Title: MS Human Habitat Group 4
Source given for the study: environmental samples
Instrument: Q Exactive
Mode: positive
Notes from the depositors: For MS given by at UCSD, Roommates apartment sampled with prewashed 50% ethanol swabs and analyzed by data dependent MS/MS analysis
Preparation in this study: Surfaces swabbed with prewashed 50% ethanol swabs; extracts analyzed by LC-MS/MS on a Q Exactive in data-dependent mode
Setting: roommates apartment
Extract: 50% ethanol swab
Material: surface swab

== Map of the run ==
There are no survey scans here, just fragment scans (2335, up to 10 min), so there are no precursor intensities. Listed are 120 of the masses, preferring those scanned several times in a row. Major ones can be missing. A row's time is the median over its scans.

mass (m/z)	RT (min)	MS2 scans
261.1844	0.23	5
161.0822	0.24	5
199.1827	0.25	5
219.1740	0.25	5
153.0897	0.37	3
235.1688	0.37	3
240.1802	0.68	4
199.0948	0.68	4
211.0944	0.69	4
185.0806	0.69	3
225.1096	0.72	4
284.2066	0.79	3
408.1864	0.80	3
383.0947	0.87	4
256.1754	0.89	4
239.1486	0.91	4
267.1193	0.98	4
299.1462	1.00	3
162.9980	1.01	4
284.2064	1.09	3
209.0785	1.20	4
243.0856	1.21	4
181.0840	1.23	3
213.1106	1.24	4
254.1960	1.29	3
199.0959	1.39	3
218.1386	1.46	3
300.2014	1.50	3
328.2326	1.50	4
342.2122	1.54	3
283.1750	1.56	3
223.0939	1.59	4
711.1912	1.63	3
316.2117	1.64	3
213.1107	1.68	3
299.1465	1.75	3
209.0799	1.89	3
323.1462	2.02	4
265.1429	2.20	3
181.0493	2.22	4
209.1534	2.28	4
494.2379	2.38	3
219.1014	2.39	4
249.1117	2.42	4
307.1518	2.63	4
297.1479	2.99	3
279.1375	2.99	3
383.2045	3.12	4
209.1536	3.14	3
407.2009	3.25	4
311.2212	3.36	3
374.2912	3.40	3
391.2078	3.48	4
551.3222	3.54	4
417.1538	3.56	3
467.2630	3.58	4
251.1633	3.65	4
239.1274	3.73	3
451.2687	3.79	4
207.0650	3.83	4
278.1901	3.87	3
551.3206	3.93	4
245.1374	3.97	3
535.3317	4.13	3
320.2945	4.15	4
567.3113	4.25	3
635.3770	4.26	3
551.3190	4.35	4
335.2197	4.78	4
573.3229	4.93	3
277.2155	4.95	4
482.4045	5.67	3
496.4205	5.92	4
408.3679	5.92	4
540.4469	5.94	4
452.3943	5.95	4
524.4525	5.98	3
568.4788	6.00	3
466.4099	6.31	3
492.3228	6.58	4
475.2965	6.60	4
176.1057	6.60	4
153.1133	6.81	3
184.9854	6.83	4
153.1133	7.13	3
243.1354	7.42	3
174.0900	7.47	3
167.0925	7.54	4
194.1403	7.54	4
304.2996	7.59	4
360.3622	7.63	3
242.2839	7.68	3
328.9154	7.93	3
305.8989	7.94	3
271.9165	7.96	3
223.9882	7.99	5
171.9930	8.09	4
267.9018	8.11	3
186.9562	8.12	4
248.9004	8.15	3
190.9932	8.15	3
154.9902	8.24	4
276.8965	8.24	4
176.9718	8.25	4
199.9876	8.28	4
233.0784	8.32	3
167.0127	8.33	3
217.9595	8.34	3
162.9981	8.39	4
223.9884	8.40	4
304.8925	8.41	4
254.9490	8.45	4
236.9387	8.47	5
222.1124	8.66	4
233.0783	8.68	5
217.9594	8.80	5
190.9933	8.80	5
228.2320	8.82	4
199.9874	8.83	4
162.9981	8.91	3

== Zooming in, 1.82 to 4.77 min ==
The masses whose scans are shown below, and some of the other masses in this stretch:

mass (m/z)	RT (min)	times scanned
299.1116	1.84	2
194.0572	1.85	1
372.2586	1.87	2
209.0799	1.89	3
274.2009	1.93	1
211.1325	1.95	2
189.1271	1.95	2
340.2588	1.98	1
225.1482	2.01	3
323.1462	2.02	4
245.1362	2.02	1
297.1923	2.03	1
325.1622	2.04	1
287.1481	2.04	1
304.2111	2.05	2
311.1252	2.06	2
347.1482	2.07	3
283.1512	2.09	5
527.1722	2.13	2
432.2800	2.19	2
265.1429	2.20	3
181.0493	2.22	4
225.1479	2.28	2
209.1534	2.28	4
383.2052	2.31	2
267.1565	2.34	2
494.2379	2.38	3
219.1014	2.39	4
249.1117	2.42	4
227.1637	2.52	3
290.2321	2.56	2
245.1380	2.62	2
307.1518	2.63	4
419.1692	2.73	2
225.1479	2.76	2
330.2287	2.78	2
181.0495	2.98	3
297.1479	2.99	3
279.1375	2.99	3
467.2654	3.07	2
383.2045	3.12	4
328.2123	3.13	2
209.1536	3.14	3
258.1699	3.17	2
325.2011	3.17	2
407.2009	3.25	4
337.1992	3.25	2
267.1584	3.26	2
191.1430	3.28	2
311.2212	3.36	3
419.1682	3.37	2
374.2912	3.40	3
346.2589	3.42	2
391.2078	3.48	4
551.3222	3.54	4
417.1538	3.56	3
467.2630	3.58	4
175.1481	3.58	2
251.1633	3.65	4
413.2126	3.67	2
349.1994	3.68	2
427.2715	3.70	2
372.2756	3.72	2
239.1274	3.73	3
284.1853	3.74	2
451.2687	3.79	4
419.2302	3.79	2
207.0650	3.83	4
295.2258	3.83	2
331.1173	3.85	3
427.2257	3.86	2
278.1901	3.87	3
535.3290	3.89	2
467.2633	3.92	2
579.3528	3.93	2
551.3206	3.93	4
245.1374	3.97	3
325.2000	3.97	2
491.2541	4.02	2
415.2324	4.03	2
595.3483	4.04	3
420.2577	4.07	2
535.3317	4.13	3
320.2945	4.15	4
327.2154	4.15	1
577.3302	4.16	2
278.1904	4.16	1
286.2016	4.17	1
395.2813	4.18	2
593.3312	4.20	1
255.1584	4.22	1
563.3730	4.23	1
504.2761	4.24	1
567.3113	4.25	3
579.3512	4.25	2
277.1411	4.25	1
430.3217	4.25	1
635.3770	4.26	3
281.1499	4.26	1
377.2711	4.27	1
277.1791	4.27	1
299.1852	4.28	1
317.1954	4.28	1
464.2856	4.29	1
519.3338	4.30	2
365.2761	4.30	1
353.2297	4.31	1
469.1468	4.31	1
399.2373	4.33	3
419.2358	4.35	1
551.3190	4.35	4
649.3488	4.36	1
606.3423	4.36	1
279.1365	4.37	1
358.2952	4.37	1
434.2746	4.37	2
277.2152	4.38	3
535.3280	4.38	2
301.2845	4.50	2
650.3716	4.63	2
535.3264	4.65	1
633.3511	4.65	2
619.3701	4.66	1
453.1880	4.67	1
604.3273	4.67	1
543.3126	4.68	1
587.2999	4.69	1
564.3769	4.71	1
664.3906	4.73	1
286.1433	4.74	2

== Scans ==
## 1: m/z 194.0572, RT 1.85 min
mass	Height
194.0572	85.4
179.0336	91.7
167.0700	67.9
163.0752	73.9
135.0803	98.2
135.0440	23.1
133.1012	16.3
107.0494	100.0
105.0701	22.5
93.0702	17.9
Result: No confident formula. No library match.

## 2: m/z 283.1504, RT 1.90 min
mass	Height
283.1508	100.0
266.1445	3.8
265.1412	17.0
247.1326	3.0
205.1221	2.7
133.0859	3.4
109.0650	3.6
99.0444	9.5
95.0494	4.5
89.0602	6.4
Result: Ion formula probably C13H24NaO5+. A better scan would help confirm this.
Peak formulas, by exact mass: 89.0602 C4H9O2+ | 95.0494 C6H7O+ | 99.0444 C5H7O2+ | 109.0650 C7H9O+ | 133.0859 C6H13O3+ | 205.1221 C13H17O2+ | 265.1412 C13H22NaO4+ (loss of H2O) | 283.1508 C13H24NaO5+ (precursor)

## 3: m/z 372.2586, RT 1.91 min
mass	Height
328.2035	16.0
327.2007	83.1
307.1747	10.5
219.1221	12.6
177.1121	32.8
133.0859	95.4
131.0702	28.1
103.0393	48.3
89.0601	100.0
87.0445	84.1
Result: C16H38NO8+; most likely C16H34O8 as [M+NH4]+. No structure assigned.
Peak formulas, by exact mass: 87.0445 C4H7O2+ | 89.0601 C4H9O2+ | 103.0393 C4H7O3+ | 131.0702 C6H11O3+ | 133.0859 C6H13O3+ | 177.1121 C8H17O4+ | 327.2007 C14H31O8+ (loss of C2H7N)

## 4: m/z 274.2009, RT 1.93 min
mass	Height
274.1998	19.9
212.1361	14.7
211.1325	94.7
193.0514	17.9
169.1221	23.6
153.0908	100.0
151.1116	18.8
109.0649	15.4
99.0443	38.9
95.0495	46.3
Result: C14H28NO4+; most likely C14H24O4 as [M+NH4]+. No structure assigned.
Peak formulas, by exact mass: 95.0495 C6H7O+ | 99.0443 C5H7O2+ | 109.0649 C7H9O+ | 169.1221 C10H17O2+ | 211.1325 C12H19O3+ | 274.1998 C14H28NO4+ (precursor)

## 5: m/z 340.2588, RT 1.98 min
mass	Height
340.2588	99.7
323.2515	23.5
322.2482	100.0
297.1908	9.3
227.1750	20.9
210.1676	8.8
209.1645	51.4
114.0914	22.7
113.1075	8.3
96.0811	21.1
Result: Tentatively O=C1CCCCCNC(=O)CCCCCNC(=O)CCCCCN1 (C18H33N3O3, [M+H]+).
Peak formulas, by exact mass: 96.0811 C6H10N+ | 113.1075 C6H13N2+ | 114.0914 C6H12NO+ | 209.1645 C12H21N2O+ | 227.1750 C12H23N2O2+ | 322.2482 C18H32N3O2+ (loss of H2O) | 340.2588 C18H34N3O3+ (precursor)
Candidates, with the chance of each: O=C1CCCCCNC(=O)CCCCCNC(=O)CCCCCN1 as [M+H]+ 51% | 6-[6-(6-aminohexanoylamino)hexanoylamino]hexanoic acid, NCCCCCC(=O)NCCCCCC(=O)NCCCCCC(=O)O as [M+H-H2O]+ 4% | something else 45%

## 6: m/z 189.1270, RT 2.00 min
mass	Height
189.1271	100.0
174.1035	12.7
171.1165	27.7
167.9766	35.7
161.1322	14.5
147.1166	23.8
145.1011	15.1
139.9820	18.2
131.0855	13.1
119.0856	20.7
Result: Ion formula C13H17O+; adduct and structure open.
Peak formulas, by exact mass: 119.0856 C9H11+ (loss of C4H6O) | 131.0855 C10H11+ (loss of C3H6O) | 145.1011 C11H13+ (loss of C2H4O) | 147.1166 C11H15+ (loss of C2H2O) | 161.1322 C12H17+ (loss of CO) | 171.1165 C13H15+ (loss of H2O) | 174.1035 C12H14O+• | 189.1271 C13H17O+ (precursor)

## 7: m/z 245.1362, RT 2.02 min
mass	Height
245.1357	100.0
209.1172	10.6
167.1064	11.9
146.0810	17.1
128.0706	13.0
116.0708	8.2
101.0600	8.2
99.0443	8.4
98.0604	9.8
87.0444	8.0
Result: By mass alone: 98.0604 C5H8NO+. No confident formula. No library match.

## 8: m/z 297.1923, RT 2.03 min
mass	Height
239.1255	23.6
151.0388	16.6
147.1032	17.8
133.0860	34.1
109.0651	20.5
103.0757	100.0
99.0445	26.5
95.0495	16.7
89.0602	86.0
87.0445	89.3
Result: By mass alone: 133.0860 C6H13O3+, 109.0651 C7H9O+, 103.0757 C5H11O2+, 95.0495 C6H7O+, 89.0602 C4H9O2+, 87.0445 C4H7O2+. Formula candidates: C14H25N4O3+ 0.08. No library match.

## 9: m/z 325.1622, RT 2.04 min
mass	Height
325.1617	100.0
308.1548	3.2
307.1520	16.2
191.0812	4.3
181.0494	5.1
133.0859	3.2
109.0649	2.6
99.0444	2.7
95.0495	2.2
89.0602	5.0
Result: C15H26NaO6+; most likely C15H26O6 as [M+Na]+. No structure assigned. A better scan would help confirm this.
Peak formulas, by exact mass: 89.0602 C4H9O2+ | 95.0495 C6H7O+ | 99.0444 C5H7O2+ | 109.0649 C7H9O+ | 133.0859 C6H13O3+ | 307.1520 C15H24NaO5+ (loss of H2O) | 325.1617 C15H26NaO6+ (precursor)

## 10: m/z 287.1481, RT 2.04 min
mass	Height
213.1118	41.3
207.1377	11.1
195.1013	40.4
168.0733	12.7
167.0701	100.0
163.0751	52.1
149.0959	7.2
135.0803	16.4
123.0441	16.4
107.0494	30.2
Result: C14H23O6+; most likely C14H22O6 as [M+H]+. No structure assigned.
Peak formulas, by exact mass: 107.0494 C7H7O+ | 123.0441 C7H7O2+ | 135.0803 C9H11O+ | 149.0959 C10H13O+ | 167.0701 C9H11O3+ | 195.1013 C11H15O3+ (loss of C3H8O3) | 207.1377 C13H19O2+ (loss of CH4O4) | 213.1118 C11H17O4+ (loss of C3H6O2)
Candidates for C14H22O6 [M+H]+, with the chance of each: COc1cc(CCCO)cc(OC)c1OC(CO)CO 14% | something else 86%

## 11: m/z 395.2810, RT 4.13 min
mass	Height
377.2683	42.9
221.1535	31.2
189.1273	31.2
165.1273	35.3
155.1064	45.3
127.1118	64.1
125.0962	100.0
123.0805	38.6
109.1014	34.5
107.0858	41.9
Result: Ion formula C23H39O5+; adduct and structure open.
Peak formulas, by exact mass: 107.0858 C8H11+ | 109.1014 C8H13+ | 127.1118 C8H15O+ | 155.1064 C9H15O2+ | 165.1273 C11H17O+ | 189.1273 C13H17O+ | 221.1535 C14H21O2+ | 377.2683 C23H37O4+ (loss of H2O)

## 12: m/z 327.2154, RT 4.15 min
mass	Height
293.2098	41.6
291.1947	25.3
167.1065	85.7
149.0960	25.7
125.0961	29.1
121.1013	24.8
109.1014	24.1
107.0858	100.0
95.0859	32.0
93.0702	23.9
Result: C18H31O5+; most likely C18H30O5 as [M+H]+. No structure assigned.
Peak formulas, by exact mass: 93.0702 C7H9+ | 95.0859 C7H11+ | 107.0858 C8H11+ | 109.1014 C8H13+ | 121.1013 C9H13+ | 149.0960 C10H13O+ | 167.1065 C10H15O2+ | 291.1947 C18H27O3+ (loss of 2 H2O)

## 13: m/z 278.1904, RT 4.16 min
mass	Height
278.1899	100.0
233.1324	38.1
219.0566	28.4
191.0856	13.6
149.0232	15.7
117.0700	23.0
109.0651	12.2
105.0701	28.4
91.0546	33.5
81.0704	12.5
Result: Ion formula C20H24N+; adduct and structure open.
Peak formulas, by exact mass: 81.0704 C6H9+ | 91.0546 C7H7+ | 105.0701 C8H9+ | 117.0700 C9H9+ | 191.0856 C15H11+ (loss of C5H13N) | 233.1324 C18H17+ (loss of C2H7N) | 278.1899 C20H24N+ (precursor)

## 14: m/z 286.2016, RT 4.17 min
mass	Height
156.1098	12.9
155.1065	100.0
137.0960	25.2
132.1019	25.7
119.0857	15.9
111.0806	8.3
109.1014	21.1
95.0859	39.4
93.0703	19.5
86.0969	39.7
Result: Ion formula C15H28NO4+; adduct and structure open.
Peak formulas, by exact mass: 86.0969 C5H12N+ | 93.0703 C7H9+ | 95.0859 C7H11+ | 109.1014 C8H13+ | 111.0806 C7H11O+ | 119.0857 C9H11+ | 132.1019 C6H14NO2+ | 137.0960 C9H13O+ | 155.1065 C9H15O2+

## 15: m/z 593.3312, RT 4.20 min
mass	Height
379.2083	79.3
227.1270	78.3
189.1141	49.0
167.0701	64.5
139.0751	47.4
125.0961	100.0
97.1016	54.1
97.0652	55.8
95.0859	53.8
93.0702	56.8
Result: By mass alone: 97.1016 C7H13+, 97.0652 C6H9O+, 95.0859 C7H11+, 93.0702 C7H9+. No confident formula. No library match.

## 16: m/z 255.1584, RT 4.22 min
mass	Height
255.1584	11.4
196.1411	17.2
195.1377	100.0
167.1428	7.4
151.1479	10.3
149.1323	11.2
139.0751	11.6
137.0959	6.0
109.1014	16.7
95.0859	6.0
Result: Ion formula C14H23O4+; adduct and structure open.
Peak formulas, by exact mass: 95.0859 C7H11+ | 109.1014 C8H13+ | 137.0959 C9H13O+ | 139.0751 C8H11O2+ | 149.1323 C11H17+ | 151.1479 C11H19+ | 167.1428 C11H19O+ (loss of C3H4O3) | 195.1377 C12H19O2+ (loss of C2H4O2) | 255.1584 C14H23O4+ (precursor)

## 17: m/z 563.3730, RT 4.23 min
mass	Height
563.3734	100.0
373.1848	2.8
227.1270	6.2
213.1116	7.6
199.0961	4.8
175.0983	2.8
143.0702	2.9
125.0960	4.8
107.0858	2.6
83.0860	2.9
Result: Ion formula probably C27H56NaO10+. This ion alone may not settle the call.
Peak formulas, by exact mass: 83.0860 C6H11+ | 107.0858 C8H11+ | 143.0702 C7H11O3+ | 199.0961 C10H15O4+ | 213.1116 C11H17O4+ | 227.1270 C12H19O4+ | 563.3734 C27H56NaO10+ (precursor)

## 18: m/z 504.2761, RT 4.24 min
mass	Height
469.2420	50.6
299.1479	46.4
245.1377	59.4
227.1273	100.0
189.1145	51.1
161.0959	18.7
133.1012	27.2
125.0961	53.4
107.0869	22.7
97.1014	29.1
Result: By mass alone: 133.1012 C10H13+, 97.1014 C7H13+. No confident formula. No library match.

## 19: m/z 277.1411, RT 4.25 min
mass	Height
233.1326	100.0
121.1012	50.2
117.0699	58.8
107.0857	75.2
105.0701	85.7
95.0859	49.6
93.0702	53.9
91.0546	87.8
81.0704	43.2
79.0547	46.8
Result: By mass alone: 121.1012 C9H13+, 107.0857 C8H11+, 105.0701 C8H9+, 95.0859 C7H11+, 93.0702 C7H9+, 91.0546 C7H7+, 81.0704 C6H9+, 79.0547 C6H7+. No confident formula. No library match.

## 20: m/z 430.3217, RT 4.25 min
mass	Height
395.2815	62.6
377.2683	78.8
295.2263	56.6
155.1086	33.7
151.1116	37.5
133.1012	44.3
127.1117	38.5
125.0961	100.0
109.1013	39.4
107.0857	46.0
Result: By mass alone: 151.1116 C10H15O+, 133.1012 C10H13+, 127.1117 C8H15O+, 109.1013 C8H13+, 107.0857 C8H11+. No confident formula. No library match.

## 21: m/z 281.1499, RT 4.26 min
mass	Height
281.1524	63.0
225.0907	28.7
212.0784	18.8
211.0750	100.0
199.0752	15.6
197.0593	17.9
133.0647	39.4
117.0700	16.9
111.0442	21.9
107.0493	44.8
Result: Formula candidates: C14H21N2O4+ 0.52. The first would be C14H20N2O4 as [M+H]+. Under C14H21N2O4+: assigned product ions: 199.0752 C13H11O2+, 133.0647 C9H9O+, 117.0700 C9H9+, 111.0442 C6H7O2+, 107.0493 C7H7O+. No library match.

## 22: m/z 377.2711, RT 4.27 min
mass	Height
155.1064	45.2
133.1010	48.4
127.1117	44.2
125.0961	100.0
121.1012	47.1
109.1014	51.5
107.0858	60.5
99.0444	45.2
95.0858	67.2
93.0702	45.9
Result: Formula candidates: C20H41O4S+ 0.82. The first would be C20H40O4S as [M+H]+. Under C20H41O4S+: assigned product ions: 155.1064 C9H15O2+, 133.1010 C10H13+, 127.1117 C8H15O+, 121.1012 C9H13+, 109.1014 C8H13+, 107.0858 C8H11+, 99.0444 C5H7O2+, 95.0858 C7H11+, 93.0702 C7H9+. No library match.

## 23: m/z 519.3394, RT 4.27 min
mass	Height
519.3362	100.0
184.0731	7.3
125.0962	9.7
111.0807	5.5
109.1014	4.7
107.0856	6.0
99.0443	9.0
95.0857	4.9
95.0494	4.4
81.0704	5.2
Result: By mass alone: 111.0807 C7H11O+, 109.1014 C8H13+, 107.0856 C8H11+, 99.0443 C5H7O2+, 95.0857 C7H11+, 95.0494 C6H7O+, 81.0704 C6H9+. No confident formula. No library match.

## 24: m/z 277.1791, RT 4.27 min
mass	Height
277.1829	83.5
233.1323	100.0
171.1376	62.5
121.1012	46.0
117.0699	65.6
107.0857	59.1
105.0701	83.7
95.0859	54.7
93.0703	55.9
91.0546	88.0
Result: By mass alone: 121.1012 C9H13+, 117.0699 C9H9+, 107.0857 C8H11+, 105.0701 C8H9+, 95.0859 C7H11+, 93.0703 C7H9+, 91.0546 C7H7+. No confident formula. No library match.

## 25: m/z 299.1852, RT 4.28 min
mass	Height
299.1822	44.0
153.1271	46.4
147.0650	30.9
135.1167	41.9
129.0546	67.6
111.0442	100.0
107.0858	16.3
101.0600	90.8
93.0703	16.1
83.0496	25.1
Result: Ion formula C16H27O5+; adduct and structure open.
Peak formulas, by exact mass: 83.0496 C5H7O+ | 93.0703 C7H9+ | 101.0600 C5H9O2+ | 107.0858 C8H11+ | 111.0442 C6H7O2+ | 129.0546 C6H9O3+ | 135.1167 C10H15+ | 147.0650 C6H11O4+ | 153.1271 C10H17O+ | 299.1822 C16H27O5+ (precursor)

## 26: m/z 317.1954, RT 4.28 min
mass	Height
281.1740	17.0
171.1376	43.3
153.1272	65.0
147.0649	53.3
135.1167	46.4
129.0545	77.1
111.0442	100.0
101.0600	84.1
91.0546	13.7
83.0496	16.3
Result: C16H29O6+; most likely C16H28O6 as [M+H]+. No structure assigned.
Peak formulas, by exact mass: 83.0496 C5H7O+ | 91.0546 C7H7+ | 101.0600 C5H9O2+ | 111.0442 C6H7O2+ | 129.0545 C6H9O3+ | 135.1167 C10H15+ | 147.0649 C6H11O4+ | 153.1272 C10H17O+ | 171.1376 C10H19O2+ | 281.1740 C16H25O4+ (loss of 2 H2O)

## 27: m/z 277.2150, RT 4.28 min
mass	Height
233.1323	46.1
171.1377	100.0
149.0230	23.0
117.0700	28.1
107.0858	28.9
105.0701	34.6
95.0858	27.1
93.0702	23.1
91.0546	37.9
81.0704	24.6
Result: Ion formula C18H29O2+; adduct and structure open.
Peak formulas, by exact mass: 81.0704 C6H9+ | 91.0546 C7H7+ | 93.0702 C7H9+ | 95.0858 C7H11+ | 105.0701 C8H9+ | 107.0858 C8H11+ | 117.0700 C9H9+ | 171.1377 C10H19O2+

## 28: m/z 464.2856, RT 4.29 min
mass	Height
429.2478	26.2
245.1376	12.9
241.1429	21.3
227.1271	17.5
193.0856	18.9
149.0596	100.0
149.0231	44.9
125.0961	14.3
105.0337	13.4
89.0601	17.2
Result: Ion formula probably C22H42NO9+.
Peak formulas, by exact mass: 89.0601 C4H9O2+ | 105.0337 C7H5O+ | 149.0231 C8H5O3+ | 149.0596 C9H9O2+ | 193.0856 C11H13O3+ | 227.1271 C12H19O4+ | 241.1429 C13H21O4+ | 245.1376 C12H21O5+ | 429.2478 C22H37O8+ (loss of H2O + NH3)

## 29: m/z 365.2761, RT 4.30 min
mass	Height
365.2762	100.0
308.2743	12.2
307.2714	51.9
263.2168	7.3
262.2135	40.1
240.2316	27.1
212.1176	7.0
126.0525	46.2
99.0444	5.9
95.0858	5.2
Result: Likely Lauramidopropyl betaine, CCCCCCCCCCCC(=O)NCCC[N+](C)(C)CC(=O)[O-] or a close isomer (C19H38N2O3, [M+Na]+).
Peak formulas, by exact mass: 95.0858 C7H11+ | 99.0444 C5H7O2+ | 126.0525 C4H9NNaO2+ | 240.2316 C15H30NO+ | 262.2135 C15H29NNaO+ | 307.2714 C17H36N2NaO+ (loss of C2H2O2) | 365.2762 C19H38N2NaO3+ (precursor)

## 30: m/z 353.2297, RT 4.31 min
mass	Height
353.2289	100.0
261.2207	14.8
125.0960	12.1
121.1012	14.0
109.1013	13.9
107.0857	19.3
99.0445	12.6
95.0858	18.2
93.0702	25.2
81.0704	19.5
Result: By mass alone: 121.1012 C9H13+, 109.1013 C8H13+, 107.0857 C8H11+, 99.0445 C5H7O2+, 95.0858 C7H11+, 93.0702 C7H9+, 81.0704 C6H9+. Formula candidates: C18H34NaO5+ 0.09. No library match.

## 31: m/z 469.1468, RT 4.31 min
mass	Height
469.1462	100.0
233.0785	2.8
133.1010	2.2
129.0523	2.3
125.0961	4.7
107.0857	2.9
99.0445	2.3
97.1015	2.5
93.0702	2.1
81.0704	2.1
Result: Ion formula probably C23H26NaO9+.
Peak formulas, by exact mass: 81.0704 C6H9+ | 93.0702 C7H9+ | 97.1015 C7H13+ | 99.0445 C5H7O2+ | 107.0857 C8H11+ | 129.0523 C4H10NaO3+ | 133.1010 C10H13+ | 233.0785 C11H14NaO4+ | 469.1462 C23H26NaO9+ (precursor)

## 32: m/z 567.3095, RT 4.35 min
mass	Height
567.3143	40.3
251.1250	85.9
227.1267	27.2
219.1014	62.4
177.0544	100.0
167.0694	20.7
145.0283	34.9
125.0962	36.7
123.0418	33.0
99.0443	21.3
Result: By mass alone: 99.0443 C5H7O2+. No confident formula. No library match.

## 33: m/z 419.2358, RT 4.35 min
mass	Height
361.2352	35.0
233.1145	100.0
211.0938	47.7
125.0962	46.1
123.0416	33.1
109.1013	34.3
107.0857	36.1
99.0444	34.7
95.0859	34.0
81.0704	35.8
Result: By mass alone: 109.1013 C8H13+, 107.0857 C8H11+, 99.0444 C5H7O2+, 95.0859 C7H11+, 81.0704 C6H9+. No confident formula. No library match.

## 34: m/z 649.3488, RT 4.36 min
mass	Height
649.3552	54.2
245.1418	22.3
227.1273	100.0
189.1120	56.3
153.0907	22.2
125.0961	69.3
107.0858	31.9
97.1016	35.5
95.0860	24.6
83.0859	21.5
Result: By mass alone: 107.0858 C8H11+, 97.1016 C7H13+, 95.0860 C7H11+, 83.0859 C6H11+. No confident formula. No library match.

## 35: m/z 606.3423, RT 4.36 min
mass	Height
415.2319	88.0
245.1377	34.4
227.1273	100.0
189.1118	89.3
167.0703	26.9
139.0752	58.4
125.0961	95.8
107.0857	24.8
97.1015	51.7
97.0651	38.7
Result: By mass alone: 107.0857 C8H11+, 97.1015 C7H13+, 97.0651 C6H9O+. No confident formula. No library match.

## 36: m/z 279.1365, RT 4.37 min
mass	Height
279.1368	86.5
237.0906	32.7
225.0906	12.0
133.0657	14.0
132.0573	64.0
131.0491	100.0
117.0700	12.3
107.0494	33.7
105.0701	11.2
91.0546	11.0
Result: Ion formula probably C19H19O2+.
Peak formulas, by exact mass: 91.0546 C7H7+ | 105.0701 C8H9+ | 107.0494 C7H7O+ | 117.0700 C9H9+ | 131.0491 C9H7O+ | 132.0573 C9H8O+• | 133.0657 C9H9O+ | 225.0906 C15H13O2+ (loss of C4H6) | 237.0906 C16H13O2+ (loss of C3H6) | 279.1368 C19H19O2+ (precursor)

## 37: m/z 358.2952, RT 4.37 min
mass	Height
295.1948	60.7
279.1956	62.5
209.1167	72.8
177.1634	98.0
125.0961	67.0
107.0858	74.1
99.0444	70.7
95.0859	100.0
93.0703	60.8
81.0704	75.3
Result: C20H40NO4+; most likely C20H36O4 as [M+NH4]+. No structure assigned.
Peak formulas, by exact mass: 81.0704 C6H9+ | 93.0703 C7H9+ | 95.0859 C7H11+ | 99.0444 C5H7O2+ | 107.0858 C8H11+ | 177.1634 C13H21+

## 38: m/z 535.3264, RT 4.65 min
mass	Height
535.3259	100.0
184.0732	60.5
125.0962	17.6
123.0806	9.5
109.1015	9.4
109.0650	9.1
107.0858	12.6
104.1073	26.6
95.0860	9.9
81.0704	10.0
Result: By mass alone: 109.1015 C8H13+, 109.0650 C7H9O+, 107.0858 C8H11+, 104.1073 C5H14NO+, 95.0860 C7H11+, 81.0704 C6H9+. Formula candidates: C31H43N4O4+ 0.21. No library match.

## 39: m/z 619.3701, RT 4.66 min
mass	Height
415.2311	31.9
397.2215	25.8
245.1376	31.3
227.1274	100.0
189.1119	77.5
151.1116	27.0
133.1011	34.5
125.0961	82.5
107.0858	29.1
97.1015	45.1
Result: Ion formula probably C31H55O12+. This ion alone may not settle the call.
Peak formulas, by exact mass: 97.1015 C7H13+ | 107.0858 C8H11+ | 133.1011 C10H13+ | 151.1116 C10H15O+ | 189.1119 C9H17O4+ | 227.1274 C12H19O4+ | 245.1376 C12H21O5+ | 397.2215 C21H33O7+ | 415.2311 C21H35O8+

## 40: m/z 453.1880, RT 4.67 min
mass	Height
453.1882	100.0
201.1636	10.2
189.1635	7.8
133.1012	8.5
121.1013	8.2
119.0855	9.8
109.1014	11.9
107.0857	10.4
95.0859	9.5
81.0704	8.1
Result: Ion formula probably C24H30NaO7+. This spectrum alone may not be enough to confirm it.
Peak formulas, by exact mass: 81.0704 C6H9+ | 95.0859 C7H11+ | 107.0857 C8H11+ | 109.1014 C8H13+ | 119.0855 C9H11+ | 121.1013 C9H13+ | 133.1012 C10H13+ | 189.1635 C14H21+ | 201.1636 C15H21+ | 453.1882 C24H30NaO7+ (precursor)

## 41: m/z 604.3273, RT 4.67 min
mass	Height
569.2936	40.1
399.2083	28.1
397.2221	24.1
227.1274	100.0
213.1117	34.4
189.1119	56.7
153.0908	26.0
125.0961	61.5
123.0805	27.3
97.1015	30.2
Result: By mass alone: 97.1015 C7H13+. No confident formula. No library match.

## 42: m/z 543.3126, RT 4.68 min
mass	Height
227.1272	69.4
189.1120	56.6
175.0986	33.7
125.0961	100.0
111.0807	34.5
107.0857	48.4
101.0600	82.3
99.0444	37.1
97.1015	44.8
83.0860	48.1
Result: Ion formula probably C28H47O10+.
Peak formulas, by exact mass: 83.0860 C6H11+ | 97.1015 C7H13+ | 99.0444 C5H7O2+ | 101.0600 C5H9O2+ | 107.0857 C8H11+ | 111.0807 C7H11O+ | 189.1120 C9H17O4+ | 227.1272 C12H19O4+

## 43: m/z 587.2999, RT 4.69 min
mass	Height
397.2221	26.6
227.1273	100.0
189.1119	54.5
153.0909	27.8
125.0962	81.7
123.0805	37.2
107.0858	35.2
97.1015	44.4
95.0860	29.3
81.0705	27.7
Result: Formula candidates: C36H43O7+ 0.57. Under C36H43O7+: peaks explained: 397.2221 C21H33O7+, 227.1273 C12H19O4+, 189.1119 C9H17O4+, 153.0909 C9H13O2+, 107.0858 C8H11+, 97.1015 C7H13+, 95.0860 C7H11+, 81.0705 C6H9+. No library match.

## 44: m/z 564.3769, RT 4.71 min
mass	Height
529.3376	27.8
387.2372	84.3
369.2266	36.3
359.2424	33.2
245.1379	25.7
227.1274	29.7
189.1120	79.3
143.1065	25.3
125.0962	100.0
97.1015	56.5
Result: By mass alone: 143.1065 C8H15O2+, 97.1015 C7H13+. No confident formula. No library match.

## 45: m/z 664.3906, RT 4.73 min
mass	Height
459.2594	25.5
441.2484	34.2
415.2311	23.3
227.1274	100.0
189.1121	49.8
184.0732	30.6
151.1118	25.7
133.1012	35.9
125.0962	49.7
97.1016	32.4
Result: By mass alone: 151.1118 C10H15O+, 133.1012 C10H13+, 97.1016 C7H13+. Formula candidates: C32H58NO13+ 0.41. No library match.

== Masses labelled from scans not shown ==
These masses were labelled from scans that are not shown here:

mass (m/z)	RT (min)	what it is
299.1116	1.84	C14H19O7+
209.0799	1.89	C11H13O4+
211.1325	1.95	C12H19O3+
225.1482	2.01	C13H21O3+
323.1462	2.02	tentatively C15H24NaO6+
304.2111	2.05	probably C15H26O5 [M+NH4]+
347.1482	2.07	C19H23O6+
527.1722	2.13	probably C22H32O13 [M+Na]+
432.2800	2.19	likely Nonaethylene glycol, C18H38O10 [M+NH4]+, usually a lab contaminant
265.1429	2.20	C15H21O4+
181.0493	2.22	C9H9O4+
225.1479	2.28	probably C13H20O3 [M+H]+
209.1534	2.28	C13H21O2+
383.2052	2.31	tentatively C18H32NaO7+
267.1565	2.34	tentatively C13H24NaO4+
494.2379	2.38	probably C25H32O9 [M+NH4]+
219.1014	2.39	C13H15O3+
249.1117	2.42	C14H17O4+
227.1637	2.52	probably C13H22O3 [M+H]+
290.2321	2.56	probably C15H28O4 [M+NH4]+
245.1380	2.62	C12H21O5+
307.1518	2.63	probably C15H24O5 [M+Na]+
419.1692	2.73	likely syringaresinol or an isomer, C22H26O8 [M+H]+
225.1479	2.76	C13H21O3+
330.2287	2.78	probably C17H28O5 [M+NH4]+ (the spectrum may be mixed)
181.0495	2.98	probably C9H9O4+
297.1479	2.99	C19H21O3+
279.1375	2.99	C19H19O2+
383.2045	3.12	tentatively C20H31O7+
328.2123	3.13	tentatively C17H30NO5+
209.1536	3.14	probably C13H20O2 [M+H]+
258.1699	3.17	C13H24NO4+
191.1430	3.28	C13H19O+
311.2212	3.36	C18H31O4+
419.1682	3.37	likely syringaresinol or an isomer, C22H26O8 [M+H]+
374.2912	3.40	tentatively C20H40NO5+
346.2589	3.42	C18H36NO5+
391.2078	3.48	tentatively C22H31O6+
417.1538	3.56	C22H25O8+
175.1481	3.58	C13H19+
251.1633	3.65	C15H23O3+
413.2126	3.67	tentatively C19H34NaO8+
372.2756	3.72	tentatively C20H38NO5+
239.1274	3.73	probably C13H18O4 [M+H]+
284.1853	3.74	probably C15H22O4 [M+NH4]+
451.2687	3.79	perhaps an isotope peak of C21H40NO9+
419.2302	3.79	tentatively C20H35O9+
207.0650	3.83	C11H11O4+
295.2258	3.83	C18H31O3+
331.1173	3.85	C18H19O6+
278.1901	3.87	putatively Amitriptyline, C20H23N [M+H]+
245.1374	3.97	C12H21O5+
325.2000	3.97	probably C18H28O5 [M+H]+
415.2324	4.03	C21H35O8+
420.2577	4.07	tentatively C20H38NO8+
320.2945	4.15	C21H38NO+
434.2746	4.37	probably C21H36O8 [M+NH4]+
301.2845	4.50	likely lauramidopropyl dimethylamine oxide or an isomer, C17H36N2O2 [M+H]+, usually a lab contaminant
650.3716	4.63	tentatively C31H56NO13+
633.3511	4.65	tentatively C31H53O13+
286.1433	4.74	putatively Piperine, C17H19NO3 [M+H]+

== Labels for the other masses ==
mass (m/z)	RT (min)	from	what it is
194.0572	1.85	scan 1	unassigned
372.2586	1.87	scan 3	probably C16H34O8 [M+NH4]+, in a PEG-type series, so probably a contaminant
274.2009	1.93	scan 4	probably C14H24O4 [M+NH4]+
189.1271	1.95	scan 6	C13H17O+
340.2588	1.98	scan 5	tentatively O=C1CCCCCNC(=O)CCCCCNC(=O)CCCCCN1, C18H33N3O3 [M+H]+, usually a lab contaminant
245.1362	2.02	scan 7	unassigned
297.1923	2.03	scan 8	unassigned
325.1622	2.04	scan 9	probably C15H26O6 [M+Na]+
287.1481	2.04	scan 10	probably C14H22O6 [M+H]+
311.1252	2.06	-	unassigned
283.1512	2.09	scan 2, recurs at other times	tentatively C13H24NaO5+ (perhaps background, or a peak's tail)
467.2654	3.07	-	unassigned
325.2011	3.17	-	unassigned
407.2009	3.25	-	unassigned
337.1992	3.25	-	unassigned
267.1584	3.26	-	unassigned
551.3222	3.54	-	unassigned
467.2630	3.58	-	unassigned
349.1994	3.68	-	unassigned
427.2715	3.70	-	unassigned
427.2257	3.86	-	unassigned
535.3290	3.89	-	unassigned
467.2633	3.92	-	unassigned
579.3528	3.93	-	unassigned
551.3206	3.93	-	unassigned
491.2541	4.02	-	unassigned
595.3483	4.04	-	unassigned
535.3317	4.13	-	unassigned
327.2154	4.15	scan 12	probably C18H30O5 [M+H]+
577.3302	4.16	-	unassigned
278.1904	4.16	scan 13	C20H24N+
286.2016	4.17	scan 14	C15H28NO4+
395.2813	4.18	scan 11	C23H39O5+
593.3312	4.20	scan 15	unassigned
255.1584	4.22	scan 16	C14H23O4+
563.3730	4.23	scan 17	tentatively C27H56NaO10+
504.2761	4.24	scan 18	unassigned
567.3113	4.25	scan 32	unassigned
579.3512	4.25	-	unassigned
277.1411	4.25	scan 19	unassigned
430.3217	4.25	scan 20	unassigned
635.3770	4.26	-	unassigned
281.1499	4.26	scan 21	unassigned
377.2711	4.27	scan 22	unassigned
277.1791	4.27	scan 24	unassigned
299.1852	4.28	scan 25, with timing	probably [M+H-H2O]+ of the molecule that gives 317.1954 (C16H28O6)
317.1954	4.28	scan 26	probably C16H28O6 [M+H]+
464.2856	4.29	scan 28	tentatively C22H42NO9+
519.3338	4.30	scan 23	unassigned
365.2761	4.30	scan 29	likely Lauramidopropyl betaine or an isomer, C19H38N2O3 [M+Na]+, usually a lab contaminant
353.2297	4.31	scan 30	unassigned
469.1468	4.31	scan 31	tentatively C23H26NaO9+
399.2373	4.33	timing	probably [M+H-H2O]+ of the molecule that gives 434.2746 (C21H36O8)
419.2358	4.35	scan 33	unassigned
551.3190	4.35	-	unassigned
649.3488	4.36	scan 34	unassigned
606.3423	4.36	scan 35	unassigned
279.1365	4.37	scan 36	tentatively C19H19O2+
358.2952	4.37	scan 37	probably C20H36O4 [M+NH4]+
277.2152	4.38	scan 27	C18H29O2+
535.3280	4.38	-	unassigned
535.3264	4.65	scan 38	unassigned
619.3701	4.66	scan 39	tentatively C31H55O12+
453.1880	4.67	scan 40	tentatively C24H30NaO7+
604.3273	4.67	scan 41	unassigned
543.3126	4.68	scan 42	tentatively C28H47O10+
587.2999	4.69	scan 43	unassigned
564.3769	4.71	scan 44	unassigned
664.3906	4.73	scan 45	unassigned

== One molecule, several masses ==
- At 4.28 min, 2 masses probably come from one molecule, C16H28O6: 317.1954 [M+H]+ and 299.1852 [M+H-H2O]+.
- At 4.37 min, 2 masses probably come from one molecule, C21H36O8: 434.2746 [M+NH4]+ and 399.2373 [M+H-H2O]+.